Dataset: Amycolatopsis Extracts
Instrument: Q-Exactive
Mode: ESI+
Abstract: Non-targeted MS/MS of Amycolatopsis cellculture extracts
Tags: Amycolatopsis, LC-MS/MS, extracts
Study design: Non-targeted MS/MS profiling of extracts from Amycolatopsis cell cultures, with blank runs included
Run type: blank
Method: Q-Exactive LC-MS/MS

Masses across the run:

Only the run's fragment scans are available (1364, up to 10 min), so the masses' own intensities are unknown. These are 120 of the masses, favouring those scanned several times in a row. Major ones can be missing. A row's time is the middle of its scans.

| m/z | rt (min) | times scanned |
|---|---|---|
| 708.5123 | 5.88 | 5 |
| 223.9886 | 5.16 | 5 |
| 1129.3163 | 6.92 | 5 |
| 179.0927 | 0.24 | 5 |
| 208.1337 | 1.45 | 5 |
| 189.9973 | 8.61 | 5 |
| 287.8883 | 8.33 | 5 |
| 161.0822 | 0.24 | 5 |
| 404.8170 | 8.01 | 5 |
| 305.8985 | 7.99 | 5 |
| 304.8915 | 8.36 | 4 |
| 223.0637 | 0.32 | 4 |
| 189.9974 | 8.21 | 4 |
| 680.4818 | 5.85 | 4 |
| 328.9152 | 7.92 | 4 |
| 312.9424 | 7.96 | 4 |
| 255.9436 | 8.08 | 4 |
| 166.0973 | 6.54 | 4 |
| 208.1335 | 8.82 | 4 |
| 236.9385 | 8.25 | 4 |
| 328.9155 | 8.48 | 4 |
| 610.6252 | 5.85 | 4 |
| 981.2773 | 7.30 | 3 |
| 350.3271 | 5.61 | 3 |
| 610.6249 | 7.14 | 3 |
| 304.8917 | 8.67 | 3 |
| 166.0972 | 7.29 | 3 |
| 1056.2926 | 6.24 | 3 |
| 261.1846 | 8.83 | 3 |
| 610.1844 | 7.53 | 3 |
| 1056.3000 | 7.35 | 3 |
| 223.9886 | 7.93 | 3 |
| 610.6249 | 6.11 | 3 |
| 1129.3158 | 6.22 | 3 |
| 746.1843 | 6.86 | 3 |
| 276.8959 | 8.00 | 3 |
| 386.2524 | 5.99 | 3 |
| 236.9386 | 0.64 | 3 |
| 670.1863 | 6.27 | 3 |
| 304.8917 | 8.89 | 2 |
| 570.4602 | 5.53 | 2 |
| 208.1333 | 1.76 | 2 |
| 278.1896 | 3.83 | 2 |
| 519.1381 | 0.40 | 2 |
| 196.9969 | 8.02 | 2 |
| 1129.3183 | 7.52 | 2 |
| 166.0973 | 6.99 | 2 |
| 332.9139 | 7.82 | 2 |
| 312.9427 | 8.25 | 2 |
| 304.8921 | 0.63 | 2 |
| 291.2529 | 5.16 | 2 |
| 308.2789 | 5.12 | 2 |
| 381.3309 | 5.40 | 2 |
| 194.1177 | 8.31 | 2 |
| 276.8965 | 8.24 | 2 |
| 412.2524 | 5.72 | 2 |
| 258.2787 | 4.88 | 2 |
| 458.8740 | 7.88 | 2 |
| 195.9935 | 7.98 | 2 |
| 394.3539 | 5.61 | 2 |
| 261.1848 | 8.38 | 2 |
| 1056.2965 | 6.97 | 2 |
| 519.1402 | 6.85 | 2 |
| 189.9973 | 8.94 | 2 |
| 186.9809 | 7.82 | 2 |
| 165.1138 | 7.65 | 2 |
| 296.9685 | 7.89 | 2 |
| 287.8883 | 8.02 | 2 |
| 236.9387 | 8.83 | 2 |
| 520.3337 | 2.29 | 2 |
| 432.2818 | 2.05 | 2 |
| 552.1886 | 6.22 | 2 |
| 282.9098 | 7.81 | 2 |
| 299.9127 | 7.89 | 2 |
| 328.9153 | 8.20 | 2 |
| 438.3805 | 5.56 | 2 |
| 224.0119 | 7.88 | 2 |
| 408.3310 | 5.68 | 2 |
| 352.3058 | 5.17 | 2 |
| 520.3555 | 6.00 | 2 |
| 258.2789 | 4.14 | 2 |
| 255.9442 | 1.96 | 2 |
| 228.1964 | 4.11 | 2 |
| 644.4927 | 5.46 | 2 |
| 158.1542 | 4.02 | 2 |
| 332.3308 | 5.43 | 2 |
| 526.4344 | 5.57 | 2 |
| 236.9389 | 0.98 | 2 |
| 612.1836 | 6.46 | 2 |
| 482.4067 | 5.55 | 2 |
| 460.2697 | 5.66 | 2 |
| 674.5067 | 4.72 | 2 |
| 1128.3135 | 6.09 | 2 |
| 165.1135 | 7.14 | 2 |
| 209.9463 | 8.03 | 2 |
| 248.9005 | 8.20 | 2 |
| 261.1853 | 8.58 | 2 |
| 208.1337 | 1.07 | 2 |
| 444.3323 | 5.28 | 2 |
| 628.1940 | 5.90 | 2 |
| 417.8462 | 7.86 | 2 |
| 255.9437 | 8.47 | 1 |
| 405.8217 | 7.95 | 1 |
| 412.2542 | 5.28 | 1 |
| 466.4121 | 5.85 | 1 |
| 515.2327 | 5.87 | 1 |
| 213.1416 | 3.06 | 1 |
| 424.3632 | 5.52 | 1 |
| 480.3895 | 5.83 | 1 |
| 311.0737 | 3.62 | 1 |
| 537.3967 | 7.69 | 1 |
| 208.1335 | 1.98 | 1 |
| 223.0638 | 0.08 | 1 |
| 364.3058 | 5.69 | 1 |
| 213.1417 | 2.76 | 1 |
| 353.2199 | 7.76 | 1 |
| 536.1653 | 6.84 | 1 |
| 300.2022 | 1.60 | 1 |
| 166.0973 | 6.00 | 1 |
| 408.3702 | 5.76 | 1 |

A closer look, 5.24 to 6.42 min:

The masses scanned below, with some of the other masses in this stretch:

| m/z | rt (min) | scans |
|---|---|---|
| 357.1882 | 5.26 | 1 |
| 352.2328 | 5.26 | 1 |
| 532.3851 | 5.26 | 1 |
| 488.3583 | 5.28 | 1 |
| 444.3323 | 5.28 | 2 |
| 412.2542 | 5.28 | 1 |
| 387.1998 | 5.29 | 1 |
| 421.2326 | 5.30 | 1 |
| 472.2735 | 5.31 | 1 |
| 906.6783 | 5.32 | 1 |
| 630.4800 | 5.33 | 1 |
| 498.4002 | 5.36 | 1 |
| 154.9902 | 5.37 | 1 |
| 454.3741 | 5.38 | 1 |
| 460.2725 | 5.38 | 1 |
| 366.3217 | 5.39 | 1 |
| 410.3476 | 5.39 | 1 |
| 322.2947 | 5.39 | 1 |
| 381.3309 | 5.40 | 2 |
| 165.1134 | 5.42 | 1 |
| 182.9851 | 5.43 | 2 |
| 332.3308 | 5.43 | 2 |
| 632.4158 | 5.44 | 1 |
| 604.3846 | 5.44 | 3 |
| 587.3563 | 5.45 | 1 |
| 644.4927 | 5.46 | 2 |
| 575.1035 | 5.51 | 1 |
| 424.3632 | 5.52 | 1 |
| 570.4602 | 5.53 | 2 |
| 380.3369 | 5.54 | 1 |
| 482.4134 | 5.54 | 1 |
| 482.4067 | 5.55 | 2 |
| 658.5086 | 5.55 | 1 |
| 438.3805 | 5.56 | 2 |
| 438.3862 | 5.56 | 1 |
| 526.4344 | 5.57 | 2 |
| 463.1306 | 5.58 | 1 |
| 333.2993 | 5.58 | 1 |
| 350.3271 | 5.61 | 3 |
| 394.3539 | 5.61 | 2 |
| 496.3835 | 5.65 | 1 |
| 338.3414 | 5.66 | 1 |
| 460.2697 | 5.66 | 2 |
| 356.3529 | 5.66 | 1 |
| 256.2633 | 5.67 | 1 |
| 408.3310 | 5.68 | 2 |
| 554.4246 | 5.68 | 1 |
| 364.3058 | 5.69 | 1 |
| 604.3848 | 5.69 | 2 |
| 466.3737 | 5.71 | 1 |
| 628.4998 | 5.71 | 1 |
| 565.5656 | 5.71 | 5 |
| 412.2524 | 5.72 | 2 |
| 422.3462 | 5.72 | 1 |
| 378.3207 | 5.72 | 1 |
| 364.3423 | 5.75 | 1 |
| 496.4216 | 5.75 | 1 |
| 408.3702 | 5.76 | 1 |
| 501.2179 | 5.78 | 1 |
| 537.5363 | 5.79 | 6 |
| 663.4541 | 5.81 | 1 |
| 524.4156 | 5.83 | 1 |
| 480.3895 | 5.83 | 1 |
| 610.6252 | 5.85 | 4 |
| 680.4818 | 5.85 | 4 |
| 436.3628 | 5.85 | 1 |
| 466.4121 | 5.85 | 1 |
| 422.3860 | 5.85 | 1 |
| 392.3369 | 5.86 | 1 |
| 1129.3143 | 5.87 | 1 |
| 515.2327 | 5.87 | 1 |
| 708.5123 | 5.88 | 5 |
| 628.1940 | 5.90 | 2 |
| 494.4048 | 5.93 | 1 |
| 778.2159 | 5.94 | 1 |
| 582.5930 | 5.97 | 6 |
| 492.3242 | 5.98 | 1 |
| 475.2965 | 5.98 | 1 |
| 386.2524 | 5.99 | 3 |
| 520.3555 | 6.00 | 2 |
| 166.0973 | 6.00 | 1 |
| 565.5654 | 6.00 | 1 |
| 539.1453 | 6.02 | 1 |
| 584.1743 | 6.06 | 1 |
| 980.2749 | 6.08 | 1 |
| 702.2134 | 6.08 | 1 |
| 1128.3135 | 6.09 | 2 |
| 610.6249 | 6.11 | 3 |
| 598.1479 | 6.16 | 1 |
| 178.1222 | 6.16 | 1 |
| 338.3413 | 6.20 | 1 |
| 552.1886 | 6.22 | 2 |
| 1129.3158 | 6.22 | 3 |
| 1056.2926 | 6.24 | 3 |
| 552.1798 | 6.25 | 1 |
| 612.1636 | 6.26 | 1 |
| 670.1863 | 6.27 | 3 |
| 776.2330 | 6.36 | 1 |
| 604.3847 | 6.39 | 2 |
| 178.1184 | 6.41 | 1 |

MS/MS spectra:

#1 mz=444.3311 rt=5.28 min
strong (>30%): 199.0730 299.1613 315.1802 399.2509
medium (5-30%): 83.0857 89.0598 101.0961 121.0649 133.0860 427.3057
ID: Composition C24H46NO6+; not identified further. This scan alone may not settle the call. Some main peaks are unassigned, so the spectrum may be mixed.

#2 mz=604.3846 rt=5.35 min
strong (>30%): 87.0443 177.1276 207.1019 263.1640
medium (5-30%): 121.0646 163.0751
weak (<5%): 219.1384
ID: Likely Cc1cc(CCC(=O)OCCOCCOCCOC(=O)CCc2cc(C)c(O)c(C(C)(C)C)c2)cc(C(C)(C)C)c1O (C34H50O8, [M+NH4]+). (p = 0.84). Class: Benzene and substituted derivatives.
Chance of each structure for C34H50O8 [M+NH4]+: Cc1cc(CCC(=O)OCCOCCOCCOC(=O)CCc2cc(C)c(O)c(C(C)(C)C)c2)cc(C(C)(C)C)c1O (0.84); none of these (0.16)
Peak formulas, by exact mass: 87.0443 = C4H7O2+; 121.0646 = C8H9O+; 163.0751 = C10H11O2+; 177.1276 = C12H17O+ from *Cc1cc(C)c(O)c(C(C)(C)C)c1; 207.1019 = C12H15O3+; 263.1640 = C16H23O3+ from *CCOC(=O)CCc1cc(C)c(O)c(C(C)(C)C)c1

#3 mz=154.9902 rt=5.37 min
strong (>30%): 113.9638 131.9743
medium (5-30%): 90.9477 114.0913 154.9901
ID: Reads as inorganic or metal-containing ion. (p = 0.80)

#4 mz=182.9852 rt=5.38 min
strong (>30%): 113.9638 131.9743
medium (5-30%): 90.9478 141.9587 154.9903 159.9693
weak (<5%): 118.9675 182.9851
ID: Reads as inorganic or metal-containing ion. (p = 0.80)

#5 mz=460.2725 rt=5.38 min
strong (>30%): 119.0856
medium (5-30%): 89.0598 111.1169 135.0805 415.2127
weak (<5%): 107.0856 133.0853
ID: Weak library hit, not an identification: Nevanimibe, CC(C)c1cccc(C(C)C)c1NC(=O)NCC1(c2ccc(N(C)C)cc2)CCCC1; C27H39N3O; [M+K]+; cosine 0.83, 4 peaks. Candidate ion formulas, none certain: C23H42NO6S+ 0.32.

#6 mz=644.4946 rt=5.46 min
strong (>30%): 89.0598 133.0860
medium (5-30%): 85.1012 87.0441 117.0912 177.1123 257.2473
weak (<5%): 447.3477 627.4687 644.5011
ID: Tentatively CCCCCCCCCCCCOCCOCCOCCOCCOCCOCCOCCOCCOCCOCCO or a related isomer (C32H66O11, [M+NH4]+). (p = 0.67). Class: Organooxygen compounds.
Peak formulas, by exact mass: 85.1012 = C6H13+; 87.0441 = C4H7O2+; 89.0598 = C4H9O2+; 117.0912 = C6H13O2+; 133.0860 = C6H13O3+; 177.1123 = C8H17O4+; 257.2473 = C16H33O2+; 644.5011 = precursor

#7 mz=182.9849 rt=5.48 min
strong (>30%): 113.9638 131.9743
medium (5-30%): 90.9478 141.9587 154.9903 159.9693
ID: Reads as inorganic or metal-containing ion. (p = 0.80)

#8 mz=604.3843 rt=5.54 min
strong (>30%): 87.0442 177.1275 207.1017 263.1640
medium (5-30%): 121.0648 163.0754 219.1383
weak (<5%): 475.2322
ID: Likely Cc1cc(CCC(=O)OCCOCCOCCOC(=O)CCc2cc(C)c(O)c(C(C)(C)C)c2)cc(C(C)(C)C)c1O (C34H50O8, [M+NH4]+). (p = 0.85). Class: Benzene and substituted derivatives.
Chance of each structure for C34H50O8 [M+NH4]+: Cc1cc(CCC(=O)OCCOCCOCCOC(=O)CCc2cc(C)c(O)c(C(C)(C)C)c2)cc(C(C)(C)C)c1O (0.85); none of these (0.15)
Peak formulas, by exact mass: 87.0442 = C4H7O2+; 121.0648 = C8H9O+; 163.0754 = C10H11O2+; 177.1275 = C12H17O+ from *Cc1cc(C)c(O)c(C(C)(C)C)c1; 207.1017 = C12H15O3+; 219.1383 = C14H19O2+ from *C(=O)CCc1cc(C)c(O)c(C(C)(C)C)c1; 263.1640 = C16H23O3+ from *CCOC(=O)CCc1cc(C)c(O)c(C(C)(C)C)c1

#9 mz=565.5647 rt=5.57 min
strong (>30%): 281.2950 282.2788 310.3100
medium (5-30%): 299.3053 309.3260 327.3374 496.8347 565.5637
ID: Likely N-[2-(hexadecanoylamino)ethyl]octadecanamide, CCCCCCCCCCCCCCCCCC(=O)NCCNC(=O)CCCCCCCCCCCCCCC or a close isomer (C36H72N2O2, [M+H]+). (p = 0.73). Class: Fatty Acyls.
Peak formulas, by exact mass: 281.2950 = C18H37N2+; 282.2788 = C18H36NO+; 299.3053 = C18H39N2O+; 309.3260 = C20H41N2+; 310.3100 = C20H40NO+; 327.3374 = C20H43N2O+; 565.5637 = precursor

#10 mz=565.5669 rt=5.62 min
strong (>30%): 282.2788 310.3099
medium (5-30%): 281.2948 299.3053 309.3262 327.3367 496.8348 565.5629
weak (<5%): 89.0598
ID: Likely N-[2-(hexadecanoylamino)ethyl]octadecanamide, CCCCCCCCCCCCCCCCCC(=O)NCCNC(=O)CCCCCCCCCCCCCCC or a close isomer (C36H72N2O2, [M+H]+). (p = 0.73). Class: Fatty Acyls.
Peak formulas, by exact mass: 281.2948 = C18H37N2+; 282.2788 = C18H36NO+; 299.3053 = C18H39N2O+; 309.3262 = C20H41N2+; 310.3099 = C20H40NO+; 327.3367 = C20H43N2O+; 565.5629 = precursor

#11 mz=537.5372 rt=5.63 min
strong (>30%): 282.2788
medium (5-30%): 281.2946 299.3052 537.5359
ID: Likely N-[2-(hexadecanoylamino)ethyl]hexadecanamide, CCCCCCCCCCCCCCCC(=O)NCCNC(=O)CCCCCCCCCCCCCCC or a close isomer (C34H68N2O2, [M+H]+). (p = 0.73). Class: Fatty Acyls.
Peak formulas, by exact mass: 281.2946 = C18H37N2+; 282.2788 = C18H36NO+; 299.3052 = C18H39N2O+; 537.5359 = precursor

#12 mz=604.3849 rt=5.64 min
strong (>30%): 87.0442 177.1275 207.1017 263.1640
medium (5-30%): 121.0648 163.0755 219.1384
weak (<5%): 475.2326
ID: Likely Cc1cc(CCC(=O)OCCOCCOCCOC(=O)CCc2cc(C)c(O)c(C(C)(C)C)c2)cc(C(C)(C)C)c1O (C34H50O8, [M+NH4]+). (p = 0.85). Class: Benzene and substituted derivatives.
Chance of each structure for C34H50O8 [M+NH4]+: Cc1cc(CCC(=O)OCCOCCOCCOC(=O)CCc2cc(C)c(O)c(C(C)(C)C)c2)cc(C(C)(C)C)c1O (0.85); none of these (0.15)
Peak formulas, by exact mass: 87.0442 = C4H7O2+; 121.0648 = C8H9O+; 163.0755 = C10H11O2+; 177.1275 = C12H17O+ from *Cc1cc(C)c(O)c(C(C)(C)C)c1; 207.1017 = C12H15O3+; 219.1384 = C14H19O2+ from *C(=O)CCc1cc(C)c(O)c(C(C)(C)C)c1; 263.1640 = C16H23O3+ from *CCOC(=O)CCc1cc(C)c(O)c(C(C)(C)C)c1

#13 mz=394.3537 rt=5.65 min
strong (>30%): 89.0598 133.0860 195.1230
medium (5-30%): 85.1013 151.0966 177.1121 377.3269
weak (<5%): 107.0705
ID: Likely formula C21H44O5 ([M+NH4]+, ion C21H48NO5+). (p = 0.91). Class: Organooxygen compounds. This scan alone may not settle the call.
Chance of each structure for C21H44O5 [M+NH4]+: 2-[2-[2-(2-tridecoxyethoxy)ethoxy]ethoxy]ethanol, CCCCCCCCCCCCCOCCOCCOCCOCCO (0.12); 2-[2-[2-(2-tridecan-7-yloxyethoxy)ethoxy]ethoxy]ethanol, CCCCCCC(CCCCCC)OCCOCCOCCOCCO (0.06); CCCCCCCCCCCC(C)OCCOCCOCCOCCO (in silico) (0.04); none of these (0.78)
Peak formulas, by exact mass: 85.1013 = C6H13+; 151.0966 = C6H15O4+; 195.1230 = C8H19O5+ (C13H29N lost); 377.3269 = C21H45O5+ (NH3 lost)

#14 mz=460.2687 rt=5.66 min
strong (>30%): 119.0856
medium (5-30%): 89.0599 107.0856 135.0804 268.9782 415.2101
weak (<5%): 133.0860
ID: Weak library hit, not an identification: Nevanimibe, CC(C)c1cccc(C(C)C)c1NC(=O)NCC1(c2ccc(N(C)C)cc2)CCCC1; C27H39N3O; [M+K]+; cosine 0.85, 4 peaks. Candidate ion formulas, none certain: C26H38NO6+ 0.20.

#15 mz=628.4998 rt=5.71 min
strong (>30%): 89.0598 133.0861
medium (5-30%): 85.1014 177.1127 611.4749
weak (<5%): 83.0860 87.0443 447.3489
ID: Tentatively CCCCCCCCCCCCCCOCCOCCOCCOCCOCCOCCOCCOCCOCCO or a related isomer (C32H66O10, [M+NH4]+). (p = 0.69). Class: Organooxygen compounds.
Peak formulas, by exact mass: 85.1014 = C6H13+; 87.0443 = C4H7O2+; 89.0598 = C4H9O2+; 133.0861 = C6H13O3+; 177.1127 = C8H17O4+; 611.4749 = C32H67O10+ (NH3 lost)

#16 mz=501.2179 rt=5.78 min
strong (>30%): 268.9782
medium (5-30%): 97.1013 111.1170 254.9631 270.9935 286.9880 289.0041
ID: Unknown.

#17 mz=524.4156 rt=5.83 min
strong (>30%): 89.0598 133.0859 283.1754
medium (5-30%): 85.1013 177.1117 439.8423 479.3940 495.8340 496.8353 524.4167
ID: Likely formula C27H54O8 ([M+NH4]+, ion C27H58NO8+). (p = 0.73).
Peak formulas, by exact mass: 85.1013 = C6H13+; 283.1754 = C12H27O7+; 479.3940 = C26H55O7+ (CH3NO lost); 524.4167 = precursor

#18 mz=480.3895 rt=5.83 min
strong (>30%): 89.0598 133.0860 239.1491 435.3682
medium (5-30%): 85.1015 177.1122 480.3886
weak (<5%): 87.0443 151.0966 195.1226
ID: Ion formula probably C25H54NO7+. (p = 0.66).
Peak formulas, by exact mass: 85.1015 = C6H13+; 239.1491 = C10H23O6+; 435.3682 = C24H51O6+ (CH3NO lost); 480.3886 = precursor

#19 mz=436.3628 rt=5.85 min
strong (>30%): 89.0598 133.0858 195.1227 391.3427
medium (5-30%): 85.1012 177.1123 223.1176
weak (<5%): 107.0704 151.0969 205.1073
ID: Likely formula C23H46O6 ([M+NH4]+, ion C23H50NO6+). (p = 0.81). Class: Carboxylic acids and derivatives.
Chance of each structure for C23H46O6 [M+NH4]+: CCCCCCCCCCCCCCOCCOCCOCCOCCOC=O (in silico) (0.14); none of these (0.86)
Peak formulas, by exact mass: 85.1012 = C6H13+; 151.0969 = C6H15O4+; 195.1227 = C8H19O5+; 223.1176 = C9H19O6+; 391.3427 = C22H47O5+ (CH3NO lost)

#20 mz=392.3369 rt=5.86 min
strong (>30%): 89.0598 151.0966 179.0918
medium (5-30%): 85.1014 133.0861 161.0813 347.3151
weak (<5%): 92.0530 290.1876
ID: Ion formula probably C21H46NO5+. (p = 0.67).
Chance of each structure for C21H42O5 [M+NH4]+: CCCCCCCCCCCCCCOCCOCCOCCOC=O (in silico) (0.16); none of these (0.84)
Peak formulas, by exact mass: 85.1014 = C6H13+; 151.0966 = C6H15O4+; 161.0813 = C7H13O4+; 179.0918 = C7H15O5+; 347.3151 = C20H43O4+ (CH3NO lost)

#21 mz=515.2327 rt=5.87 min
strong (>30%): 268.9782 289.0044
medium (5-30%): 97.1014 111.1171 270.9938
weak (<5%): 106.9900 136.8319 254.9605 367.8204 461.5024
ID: Unassigned.

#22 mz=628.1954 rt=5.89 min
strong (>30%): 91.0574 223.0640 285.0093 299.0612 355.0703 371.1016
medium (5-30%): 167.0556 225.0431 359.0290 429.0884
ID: Reads as siloxane background ion. (p = 0.95)

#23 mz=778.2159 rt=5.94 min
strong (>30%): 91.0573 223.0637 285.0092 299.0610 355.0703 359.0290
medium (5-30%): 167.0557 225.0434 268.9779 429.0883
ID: Reads as siloxane background ion. (p = 0.95)

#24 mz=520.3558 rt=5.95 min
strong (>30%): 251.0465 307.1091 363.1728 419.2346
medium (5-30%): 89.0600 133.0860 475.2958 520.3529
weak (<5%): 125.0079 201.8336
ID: [M+NH4]+ of C30H47O4P; best candidate, uncertain: bis(2,4-ditert-butylphenyl) ethyl phosphate, CCOP(=O)(Oc1ccc(C(C)(C)C)cc1C(C)(C)C)Oc1ccc(C(C)(C)C)cc1C(C)(C)C. (p = 0.63).
Chance of each structure for C30H47O4P [M+NH4]+: bis(2,4-ditert-butylphenyl) ethyl phosphate, CCOP(=O)(Oc1ccc(C(C)(C)C)cc1C(C)(C)C)Oc1ccc(C(C)(C)C)cc1C(C)(C)C (0.63); none of these (0.37)
Peak formulas, by exact mass: 251.0465 = C12H12O4P+; 307.1091 = C16H20O4P+; 363.1728 = C20H28O4P+ (C10H23N lost); 419.2346 = C24H36O4P+ (C6H15N lost); 475.2958 = C28H44O4P+ (C2H7N lost); 520.3529 = precursor

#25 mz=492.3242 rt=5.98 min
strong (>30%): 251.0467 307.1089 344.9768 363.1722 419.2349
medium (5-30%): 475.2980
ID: [M+NH4]+ of C28H43O4P; best candidate, uncertain: bis(2,4-ditert-butylphenyl) hydrogen phosphate, CC(C)(C)c1ccc(OP(=O)(O)Oc2ccc(C(C)(C)C)cc2C(C)(C)C)c(C(C)(C)C)c1. (p = 0.62). Class: Organic phosphoric acids and derivatives.
Chance of each structure for C28H43O4P [M+NH4]+: bis(2,4-ditert-butylphenyl) hydrogen phosphate, CC(C)(C)c1ccc(OP(=O)(O)Oc2ccc(C(C)(C)C)cc2C(C)(C)C)c(C(C)(C)C)c1 (0.62); bis(2,6-ditert-butylphenyl) hydrogen phosphate, CC(C)(C)c1cccc(C(C)(C)C)c1OP(=O)(O)Oc1c(C(C)(C)C)cccc1C(C)(C)C (0.04); bis(3,5-ditert-butylphenyl) hydrogen phosphate, CC(C)(C)c1cc(OP(=O)(O)Oc2cc(C(C)(C)C)cc(C(C)(C)C)c2)cc(C(C)(C)C)c1 (0.03); none of these (0.31)
Peak formulas, by exact mass: 251.0467 = C12H12O4P+; 307.1089 = C16H20O4P+ (C12H27N lost); 363.1722 = C20H28O4P+ (C8H19N lost); 419.2349 = C24H36O4P+ (C4H11N lost); 475.2980 = C28H44O4P+ (NH3 lost)

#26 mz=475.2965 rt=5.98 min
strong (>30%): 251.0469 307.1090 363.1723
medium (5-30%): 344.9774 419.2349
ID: Comes out with scan 25, and the two masses fit one molecule, C28H43O4P, as [M+NH4]+ there and [M+H]+ here. [M+H]+ of C28H43O4P; best candidate, uncertain: bis(2,4-ditert-butylphenyl) hydrogen phosphate, CC(C)(C)c1ccc(OP(=O)(O)Oc2ccc(C(C)(C)C)cc2C(C)(C)C)c(C(C)(C)C)c1. (p = 0.59). Class: Organic phosphoric acids and derivatives.
Chance of each structure for C28H43O4P [M+H]+: bis(2,4-ditert-butylphenyl) hydrogen phosphate, CC(C)(C)c1ccc(OP(=O)(O)Oc2ccc(C(C)(C)C)cc2C(C)(C)C)c(C(C)(C)C)c1 (0.59); none of these (0.41)
Peak formulas, by exact mass: 307.1090 = C16H20O4P+ (C12H24 lost); 363.1723 = C20H28O4P+ (C8H16 lost); 419.2349 = C24H36O4P+ (C4H8 lost)

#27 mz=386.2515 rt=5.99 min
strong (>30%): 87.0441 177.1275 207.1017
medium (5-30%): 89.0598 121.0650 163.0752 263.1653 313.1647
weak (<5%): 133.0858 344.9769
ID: [M+NH4]+ of C20H32O6; best candidate, uncertain: Cc1cc(CCC(=O)OCCOCCOCCO)cc(C(C)(C)C)c1O. This scan alone may not settle the call. (p = 0.58).
Chance of each structure for C20H32O6 [M+NH4]+: Cc1cc(CCC(=O)OCCOCCOCCO)cc(C(C)(C)C)c1O (0.58); none of these (0.42)
Peak formulas, by exact mass: 87.0441 = C4H7O2+; 89.0598 = C4H9O2+; 121.0650 = C8H9O+; 133.0858 = C6H13O3+; 163.0752 = C10H11O2+; 177.1275 = C12H17O+; 207.1017 = C12H15O3+; 313.1647 = C16H25O6+ (C4H11N lost)

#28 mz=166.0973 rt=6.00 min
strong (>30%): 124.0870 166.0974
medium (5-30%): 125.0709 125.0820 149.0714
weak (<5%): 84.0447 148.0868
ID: Likely formula C8H11N3O ([M+H]+, ion C8H12N3O+). (p = 0.87).
Chance of each structure for C8H11N3O [M+H]+: N-(2,5-dimethylpyrimidin-4-yl)acetamide, CC(=O)Nc1nc(C)ncc1C (in silico) (0.09); CC(=O)Nc1cnc(C)nc1C (in silico) (0.04); CC(=O)Nc1nc(C)cnc1C (in silico) (0.04); none of these (0.83)
Peak formulas, by exact mass: 124.0870 = C6H10N3+ (C2H2O lost); 125.0709 = C6H9N2O+ (C2H3N lost); 149.0714 = C8H9N2O+ (NH3 lost); 166.0974 = precursor

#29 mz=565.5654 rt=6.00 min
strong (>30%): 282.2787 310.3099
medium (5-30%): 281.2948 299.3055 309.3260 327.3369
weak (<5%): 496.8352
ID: Likely N-[2-(hexadecanoylamino)ethyl]octadecanamide, CCCCCCCCCCCCCCCCCC(=O)NCCNC(=O)CCCCCCCCCCCCCCC or a close isomer (C36H72N2O2, [M+H]+). (p = 0.73). Class: Fatty Acyls.
Peak formulas, by exact mass: 281.2948 = C18H37N2+; 282.2787 = C18H36NO+; 299.3055 = C18H39N2O+; 309.3260 = C20H41N2+; 310.3099 = C20H40NO+; 327.3369 = C20H43N2O+

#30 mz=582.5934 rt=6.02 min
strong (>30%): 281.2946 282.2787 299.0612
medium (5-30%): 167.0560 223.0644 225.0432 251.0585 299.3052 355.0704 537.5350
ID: Composition C36H76N3O2+; not identified further. Another ion of the same compound would help confirm this. (p = 0.98).
Peak formulas, by exact mass: 281.2946 = C18H37N2+; 282.2787 = C18H36NO+; 299.3052 = C18H39N2O+; 537.5350 = C34H69N2O2+ (C2H7N lost)

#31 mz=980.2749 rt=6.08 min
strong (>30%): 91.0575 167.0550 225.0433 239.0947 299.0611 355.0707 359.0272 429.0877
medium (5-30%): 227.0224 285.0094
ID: Reads as siloxane background ion. (p = 0.95)

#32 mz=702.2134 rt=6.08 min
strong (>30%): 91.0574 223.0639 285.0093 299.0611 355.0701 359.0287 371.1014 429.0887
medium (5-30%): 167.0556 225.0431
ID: Reads as siloxane background ion. (p = 0.95)

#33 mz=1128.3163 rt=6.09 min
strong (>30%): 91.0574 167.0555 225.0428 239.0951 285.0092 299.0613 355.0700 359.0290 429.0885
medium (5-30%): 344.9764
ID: Reads as siloxane background ion. (p = 0.95)

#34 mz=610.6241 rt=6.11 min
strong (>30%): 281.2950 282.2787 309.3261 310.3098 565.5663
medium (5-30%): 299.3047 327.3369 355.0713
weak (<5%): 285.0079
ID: Candidate ion formulas, none certain: C38H80N3O2+ 0.71. If right, neutral C38H79N3O2, [M+H]+. Assuming C38H80N3O2+: fragment formulas: 565.5663 C36H73N2O2+, 327.3369 C20H43N2O+, 310.3098 C20H40NO+, 309.3261 C20H41N2+, 299.3047 C18H39N2O+, 282.2787 C18H36NO+, 281.2950 C18H37N2+. Losses from the precursor: C2H7N to 565.5663.

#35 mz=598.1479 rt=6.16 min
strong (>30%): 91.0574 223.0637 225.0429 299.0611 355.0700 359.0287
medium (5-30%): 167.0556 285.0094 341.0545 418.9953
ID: Reads as siloxane background ion. (p = 0.95)

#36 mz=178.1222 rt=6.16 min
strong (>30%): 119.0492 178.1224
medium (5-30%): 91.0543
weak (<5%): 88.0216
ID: Composition C11H16NO+; not identified further. (p = 1.00).
Chance of each structure for C11H16NO [M]+: trimethyl(phenacyl)azanium, C[N+](C)(C)CC(=O)c1ccccc1 (0.15); (2-formylphenyl)methyl-trimethylazanium, C[N+](C)(C)Cc1ccccc1C=O (0.05); none of these (0.80)
Peak formulas, by exact mass: 91.0543 = C7H7+ (C4H9NO lost); 119.0492 = C8H7O+ (C3H9N lost); 178.1224 = precursor

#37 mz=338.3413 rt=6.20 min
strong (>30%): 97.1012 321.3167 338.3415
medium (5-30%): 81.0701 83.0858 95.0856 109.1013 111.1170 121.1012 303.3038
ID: Lipid FA 22:1 amide (C22H43NO, [M+H]+); chains and positions are not fixed. (p = 0.94).
Peak formulas, by exact mass: 81.0701 = C6H9+; 83.0858 = C6H11+; 95.0856 = C7H11+; 97.1012 = C7H13+; 109.1013 = C8H13+; 111.1170 = C8H15+; 121.1012 = C9H13+; 303.3038 = C22H39+ (H2O + NH3 lost); 321.3167 = C22H41O+ (NH3 lost); 338.3415 = precursor

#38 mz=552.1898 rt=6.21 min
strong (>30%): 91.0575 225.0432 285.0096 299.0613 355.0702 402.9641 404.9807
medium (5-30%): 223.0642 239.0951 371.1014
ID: Reads as siloxane background ion. (p = 0.95)

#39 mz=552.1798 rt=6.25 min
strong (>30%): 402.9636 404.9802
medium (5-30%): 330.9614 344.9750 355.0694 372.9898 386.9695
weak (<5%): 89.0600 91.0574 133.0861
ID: Reads as siloxane background ion. This scan alone may not settle the call. (p = 0.93)

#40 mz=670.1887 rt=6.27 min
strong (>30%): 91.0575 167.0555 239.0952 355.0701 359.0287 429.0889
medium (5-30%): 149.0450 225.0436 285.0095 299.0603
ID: Reads as siloxane background ion. (p = 0.95)

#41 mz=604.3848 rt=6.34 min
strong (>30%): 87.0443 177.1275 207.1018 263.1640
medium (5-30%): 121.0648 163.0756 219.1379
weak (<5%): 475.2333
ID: Likely Cc1cc(CCC(=O)OCCOCCOCCOC(=O)CCc2cc(C)c(O)c(C(C)(C)C)c2)cc(C(C)(C)C)c1O (C34H50O8, [M+NH4]+). (p = 0.85). Class: Benzene and substituted derivatives.
Chance of each structure for C34H50O8 [M+NH4]+: Cc1cc(CCC(=O)OCCOCCOCCOC(=O)CCc2cc(C)c(O)c(C(C)(C)C)c2)cc(C(C)(C)C)c1O (0.85); none of these (0.15)
Peak formulas, by exact mass: 87.0443 = C4H7O2+; 121.0648 = C8H9O+; 163.0756 = C10H11O2+; 177.1275 = C12H17O+ from *Cc1cc(C)c(O)c(C(C)(C)C)c1; 207.1018 = C12H15O3+; 219.1379 = C14H19O2+ from *C(=O)CCc1cc(C)c(O)c(C(C)(C)C)c1; 263.1640 = C16H23O3+ from *CCOC(=O)CCc1cc(C)c(O)c(C(C)(C)C)c1

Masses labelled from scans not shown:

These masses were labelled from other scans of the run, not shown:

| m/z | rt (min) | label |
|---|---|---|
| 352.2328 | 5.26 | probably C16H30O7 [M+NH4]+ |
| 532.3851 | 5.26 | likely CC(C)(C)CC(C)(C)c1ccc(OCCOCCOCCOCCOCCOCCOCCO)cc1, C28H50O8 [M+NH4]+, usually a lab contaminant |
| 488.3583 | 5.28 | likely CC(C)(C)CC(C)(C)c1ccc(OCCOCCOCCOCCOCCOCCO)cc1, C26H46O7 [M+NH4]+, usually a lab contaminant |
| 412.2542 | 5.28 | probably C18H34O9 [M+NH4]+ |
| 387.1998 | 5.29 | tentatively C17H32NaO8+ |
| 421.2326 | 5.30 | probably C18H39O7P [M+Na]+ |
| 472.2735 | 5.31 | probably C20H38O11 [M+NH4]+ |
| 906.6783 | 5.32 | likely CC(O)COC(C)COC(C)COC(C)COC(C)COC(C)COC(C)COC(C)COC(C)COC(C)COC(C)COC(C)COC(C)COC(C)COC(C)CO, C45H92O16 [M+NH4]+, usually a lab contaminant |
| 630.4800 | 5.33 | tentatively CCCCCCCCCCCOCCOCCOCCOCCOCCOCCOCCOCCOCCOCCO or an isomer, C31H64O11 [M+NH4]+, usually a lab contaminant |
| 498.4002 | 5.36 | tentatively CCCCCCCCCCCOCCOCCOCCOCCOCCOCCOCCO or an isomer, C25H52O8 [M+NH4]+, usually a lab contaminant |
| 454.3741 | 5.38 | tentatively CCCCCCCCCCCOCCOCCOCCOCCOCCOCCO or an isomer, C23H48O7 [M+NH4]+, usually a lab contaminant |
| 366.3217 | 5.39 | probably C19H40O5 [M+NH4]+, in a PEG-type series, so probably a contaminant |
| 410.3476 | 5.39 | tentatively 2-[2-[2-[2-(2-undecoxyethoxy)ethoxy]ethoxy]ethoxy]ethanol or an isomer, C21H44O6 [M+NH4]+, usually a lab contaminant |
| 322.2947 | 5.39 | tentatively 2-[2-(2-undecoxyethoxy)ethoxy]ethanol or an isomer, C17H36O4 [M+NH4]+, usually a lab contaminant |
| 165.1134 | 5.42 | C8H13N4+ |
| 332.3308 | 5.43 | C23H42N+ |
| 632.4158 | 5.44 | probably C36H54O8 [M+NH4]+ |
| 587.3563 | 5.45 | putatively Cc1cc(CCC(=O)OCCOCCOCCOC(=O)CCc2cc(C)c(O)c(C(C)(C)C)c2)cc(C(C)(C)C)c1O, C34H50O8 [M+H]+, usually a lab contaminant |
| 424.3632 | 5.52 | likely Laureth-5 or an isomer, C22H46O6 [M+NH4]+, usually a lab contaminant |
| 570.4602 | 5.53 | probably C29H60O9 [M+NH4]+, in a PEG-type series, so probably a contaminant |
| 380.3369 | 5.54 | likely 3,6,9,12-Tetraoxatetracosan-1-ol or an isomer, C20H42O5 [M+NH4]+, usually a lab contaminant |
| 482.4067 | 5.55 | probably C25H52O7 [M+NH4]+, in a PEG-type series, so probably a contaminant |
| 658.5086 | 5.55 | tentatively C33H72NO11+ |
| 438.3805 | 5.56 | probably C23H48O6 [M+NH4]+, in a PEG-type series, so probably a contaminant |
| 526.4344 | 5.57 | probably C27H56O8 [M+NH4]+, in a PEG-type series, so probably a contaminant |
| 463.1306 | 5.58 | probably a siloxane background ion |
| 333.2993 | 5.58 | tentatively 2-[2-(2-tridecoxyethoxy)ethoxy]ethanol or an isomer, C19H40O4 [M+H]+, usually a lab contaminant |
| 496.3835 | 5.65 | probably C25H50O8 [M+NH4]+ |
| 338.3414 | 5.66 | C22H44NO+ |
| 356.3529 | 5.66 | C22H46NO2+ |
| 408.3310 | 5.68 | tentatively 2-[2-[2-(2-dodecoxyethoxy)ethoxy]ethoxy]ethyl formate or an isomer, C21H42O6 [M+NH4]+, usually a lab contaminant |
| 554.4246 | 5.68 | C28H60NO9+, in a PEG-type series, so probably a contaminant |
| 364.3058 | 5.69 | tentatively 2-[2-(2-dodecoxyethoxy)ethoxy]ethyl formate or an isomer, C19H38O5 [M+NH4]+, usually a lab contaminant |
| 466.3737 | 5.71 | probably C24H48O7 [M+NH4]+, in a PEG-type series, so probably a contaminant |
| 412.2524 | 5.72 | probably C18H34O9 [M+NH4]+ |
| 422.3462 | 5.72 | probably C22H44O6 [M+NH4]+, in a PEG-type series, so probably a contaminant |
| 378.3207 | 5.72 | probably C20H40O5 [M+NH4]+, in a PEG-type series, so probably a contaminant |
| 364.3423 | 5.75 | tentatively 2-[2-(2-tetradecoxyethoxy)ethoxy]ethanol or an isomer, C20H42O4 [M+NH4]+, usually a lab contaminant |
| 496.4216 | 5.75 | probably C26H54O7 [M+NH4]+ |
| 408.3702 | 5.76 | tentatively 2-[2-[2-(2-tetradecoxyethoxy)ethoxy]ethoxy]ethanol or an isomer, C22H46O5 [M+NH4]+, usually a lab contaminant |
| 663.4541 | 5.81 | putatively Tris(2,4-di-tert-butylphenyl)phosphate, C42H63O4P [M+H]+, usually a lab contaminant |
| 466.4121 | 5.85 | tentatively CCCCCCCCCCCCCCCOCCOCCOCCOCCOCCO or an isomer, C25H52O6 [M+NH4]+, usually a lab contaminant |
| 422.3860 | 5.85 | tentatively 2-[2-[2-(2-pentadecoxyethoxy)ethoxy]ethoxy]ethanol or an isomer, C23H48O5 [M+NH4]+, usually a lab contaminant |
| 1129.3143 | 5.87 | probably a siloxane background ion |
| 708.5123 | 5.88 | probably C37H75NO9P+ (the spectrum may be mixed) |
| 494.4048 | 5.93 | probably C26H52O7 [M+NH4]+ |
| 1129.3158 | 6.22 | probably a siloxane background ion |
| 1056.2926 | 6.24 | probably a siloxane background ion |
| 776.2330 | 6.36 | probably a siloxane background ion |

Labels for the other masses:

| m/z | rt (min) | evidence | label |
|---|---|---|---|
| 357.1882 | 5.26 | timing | probably [M+Na]+ of the molecule that gives 352.2328 (C16H30O7) |
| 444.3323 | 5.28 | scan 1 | probably C24H46NO6+ (the spectrum may be mixed) |
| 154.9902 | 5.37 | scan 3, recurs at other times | probably an inorganic or metal-containing ion (perhaps background, or a peak's tail) |
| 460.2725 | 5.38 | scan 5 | unknown |
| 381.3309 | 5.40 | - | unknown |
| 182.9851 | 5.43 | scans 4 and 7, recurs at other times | probably an inorganic or metal-containing ion (perhaps background, or a peak's tail) |
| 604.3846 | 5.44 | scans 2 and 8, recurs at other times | likely Cc1cc(CCC(=O)OCCOCCOCCOC(=O)CCc2cc(C)c(O)c(C(C)(C)C)c2)cc(C(C)(C)C)c1O, C34H50O8 [M+NH4]+, usually a lab contaminant (perhaps background, or a peak's tail) |
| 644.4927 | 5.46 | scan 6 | tentatively CCCCCCCCCCCCOCCOCCOCCOCCOCCOCCOCCOCCOCCOCCO or an isomer, C32H66O11 [M+NH4]+, usually a lab contaminant |
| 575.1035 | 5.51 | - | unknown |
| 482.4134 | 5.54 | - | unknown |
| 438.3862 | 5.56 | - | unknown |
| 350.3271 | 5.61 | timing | probably [M+NH4]+ of the molecule that gives 333.2993 (tentatively 2-[2-(2-tridecoxyethoxy)ethoxy]ethanol or an isomer), usually a lab contaminant |
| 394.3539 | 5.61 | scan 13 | probably C21H44O5 [M+NH4]+, in a PEG-type series, so probably a contaminant |
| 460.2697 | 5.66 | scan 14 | unknown |
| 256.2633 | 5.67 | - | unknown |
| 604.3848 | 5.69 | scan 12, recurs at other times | likely Cc1cc(CCC(=O)OCCOCCOCCOC(=O)CCc2cc(C)c(O)c(C(C)(C)C)c2)cc(C(C)(C)C)c1O, C34H50O8 [M+NH4]+, usually a lab contaminant (perhaps background, or a peak's tail) |
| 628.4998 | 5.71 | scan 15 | tentatively CCCCCCCCCCCCCCOCCOCCOCCOCCOCCOCCOCCOCCOCCO or an isomer, C32H66O10 [M+NH4]+, usually a lab contaminant |
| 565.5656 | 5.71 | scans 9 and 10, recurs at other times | likely N-[2-(hexadecanoylamino)ethyl]octadecanamide or an isomer, C36H72N2O2 [M+H]+, usually a lab contaminant (perhaps background, or a peak's tail) |
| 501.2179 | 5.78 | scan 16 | unknown |
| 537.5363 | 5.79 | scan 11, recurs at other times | likely N-[2-(hexadecanoylamino)ethyl]hexadecanamide or an isomer, C34H68N2O2 [M+H]+, usually a lab contaminant (perhaps background, or a peak's tail) |
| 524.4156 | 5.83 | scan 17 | probably C27H54O8 [M+NH4]+ |
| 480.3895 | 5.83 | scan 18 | tentatively C25H54NO7+ |
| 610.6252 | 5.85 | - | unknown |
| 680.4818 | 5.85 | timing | probably [M+NH4]+ of the molecule that gives 663.4541 (putatively Tris(2,4-di-tert-butylphenyl)phosphate), usually a lab contaminant |
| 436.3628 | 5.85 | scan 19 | probably C23H46O6 [M+NH4]+ |
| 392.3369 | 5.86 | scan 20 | tentatively C21H46NO5+ |
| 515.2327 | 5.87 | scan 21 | unknown |
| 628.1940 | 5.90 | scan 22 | probably a siloxane background ion |
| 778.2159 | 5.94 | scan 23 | probably a siloxane background ion |
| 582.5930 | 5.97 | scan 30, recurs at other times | probably C36H76N3O2+ (perhaps background, or a peak's tail) |
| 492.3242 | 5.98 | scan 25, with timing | probably [M+NH4]+ of the molecule that gives 475.2965 (C28H43O4P), usually a lab contaminant |
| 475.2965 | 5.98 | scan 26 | tentatively bis(2,4-ditert-butylphenyl) hydrogen phosphate, C28H43O4P [M+H]+, usually a lab contaminant |
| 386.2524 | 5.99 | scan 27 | tentatively Cc1cc(CCC(=O)OCCOCCOCCO)cc(C(C)(C)C)c1O, C20H32O6 [M+NH4]+, usually a lab contaminant |
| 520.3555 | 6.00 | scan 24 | tentatively bis(2,4-ditert-butylphenyl) ethyl phosphate, C30H47O4P [M+NH4]+, usually a lab contaminant |
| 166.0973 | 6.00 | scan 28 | probably C8H11N3O [M+H]+ |
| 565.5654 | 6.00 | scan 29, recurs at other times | likely N-[2-(hexadecanoylamino)ethyl]octadecanamide or an isomer, C36H72N2O2 [M+H]+, usually a lab contaminant (perhaps background, or a peak's tail) |
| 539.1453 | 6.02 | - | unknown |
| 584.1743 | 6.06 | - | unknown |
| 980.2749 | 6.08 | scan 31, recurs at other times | probably a siloxane background ion (perhaps background, or a peak's tail) |
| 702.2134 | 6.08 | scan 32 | probably a siloxane background ion |
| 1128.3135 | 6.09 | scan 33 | probably a siloxane background ion |
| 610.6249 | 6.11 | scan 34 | unknown |
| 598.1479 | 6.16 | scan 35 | probably a siloxane background ion |
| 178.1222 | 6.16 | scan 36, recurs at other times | C11H16NO+ (perhaps background, or a peak's tail) |
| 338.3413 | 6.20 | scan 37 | FA 22:1 amide, C22H43NO [M+H]+, usually a lab contaminant |
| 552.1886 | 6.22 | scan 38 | probably a siloxane background ion |
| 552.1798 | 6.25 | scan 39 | probably a siloxane background ion |
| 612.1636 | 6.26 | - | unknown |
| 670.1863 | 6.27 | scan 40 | probably a siloxane background ion |
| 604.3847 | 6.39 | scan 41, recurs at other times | likely Cc1cc(CCC(=O)OCCOCCOCCOC(=O)CCc2cc(C)c(O)c(C(C)(C)C)c2)cc(C(C)(C)C)c1O, C34H50O8 [M+NH4]+, usually a lab contaminant (perhaps background, or a peak's tail) |
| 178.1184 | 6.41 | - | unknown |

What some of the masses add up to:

- At 5.26 min, 2 masses probably come from one molecule, C16H30O7: 352.2328 [M+NH4]+ and 357.1882 [M+Na]+.
- At 5.58 min, 2 masses probably come from one molecule, tentatively 2-[2-(2-tridecoxyethoxy)ethoxy]ethanol or an isomer (C19H40O4), usually a lab contaminant: 333.2993 [M+H]+ and 350.3271 [M+NH4]+.
- At 5.81 min, 2 masses probably come from one molecule, putatively Tris(2,4-di-tert-butylphenyl)phosphate (C42H63O4P), usually a lab contaminant: 663.4541 [M+H]+ and 680.4818 [M+NH4]+.
- At 5.98 min, 2 masses probably come from one molecule, tentatively bis(2,4-ditert-butylphenyl) hydrogen phosphate (C28H43O4P), usually a lab contaminant: 475.2965 [M+H]+ and 492.3242 [M+NH4]+.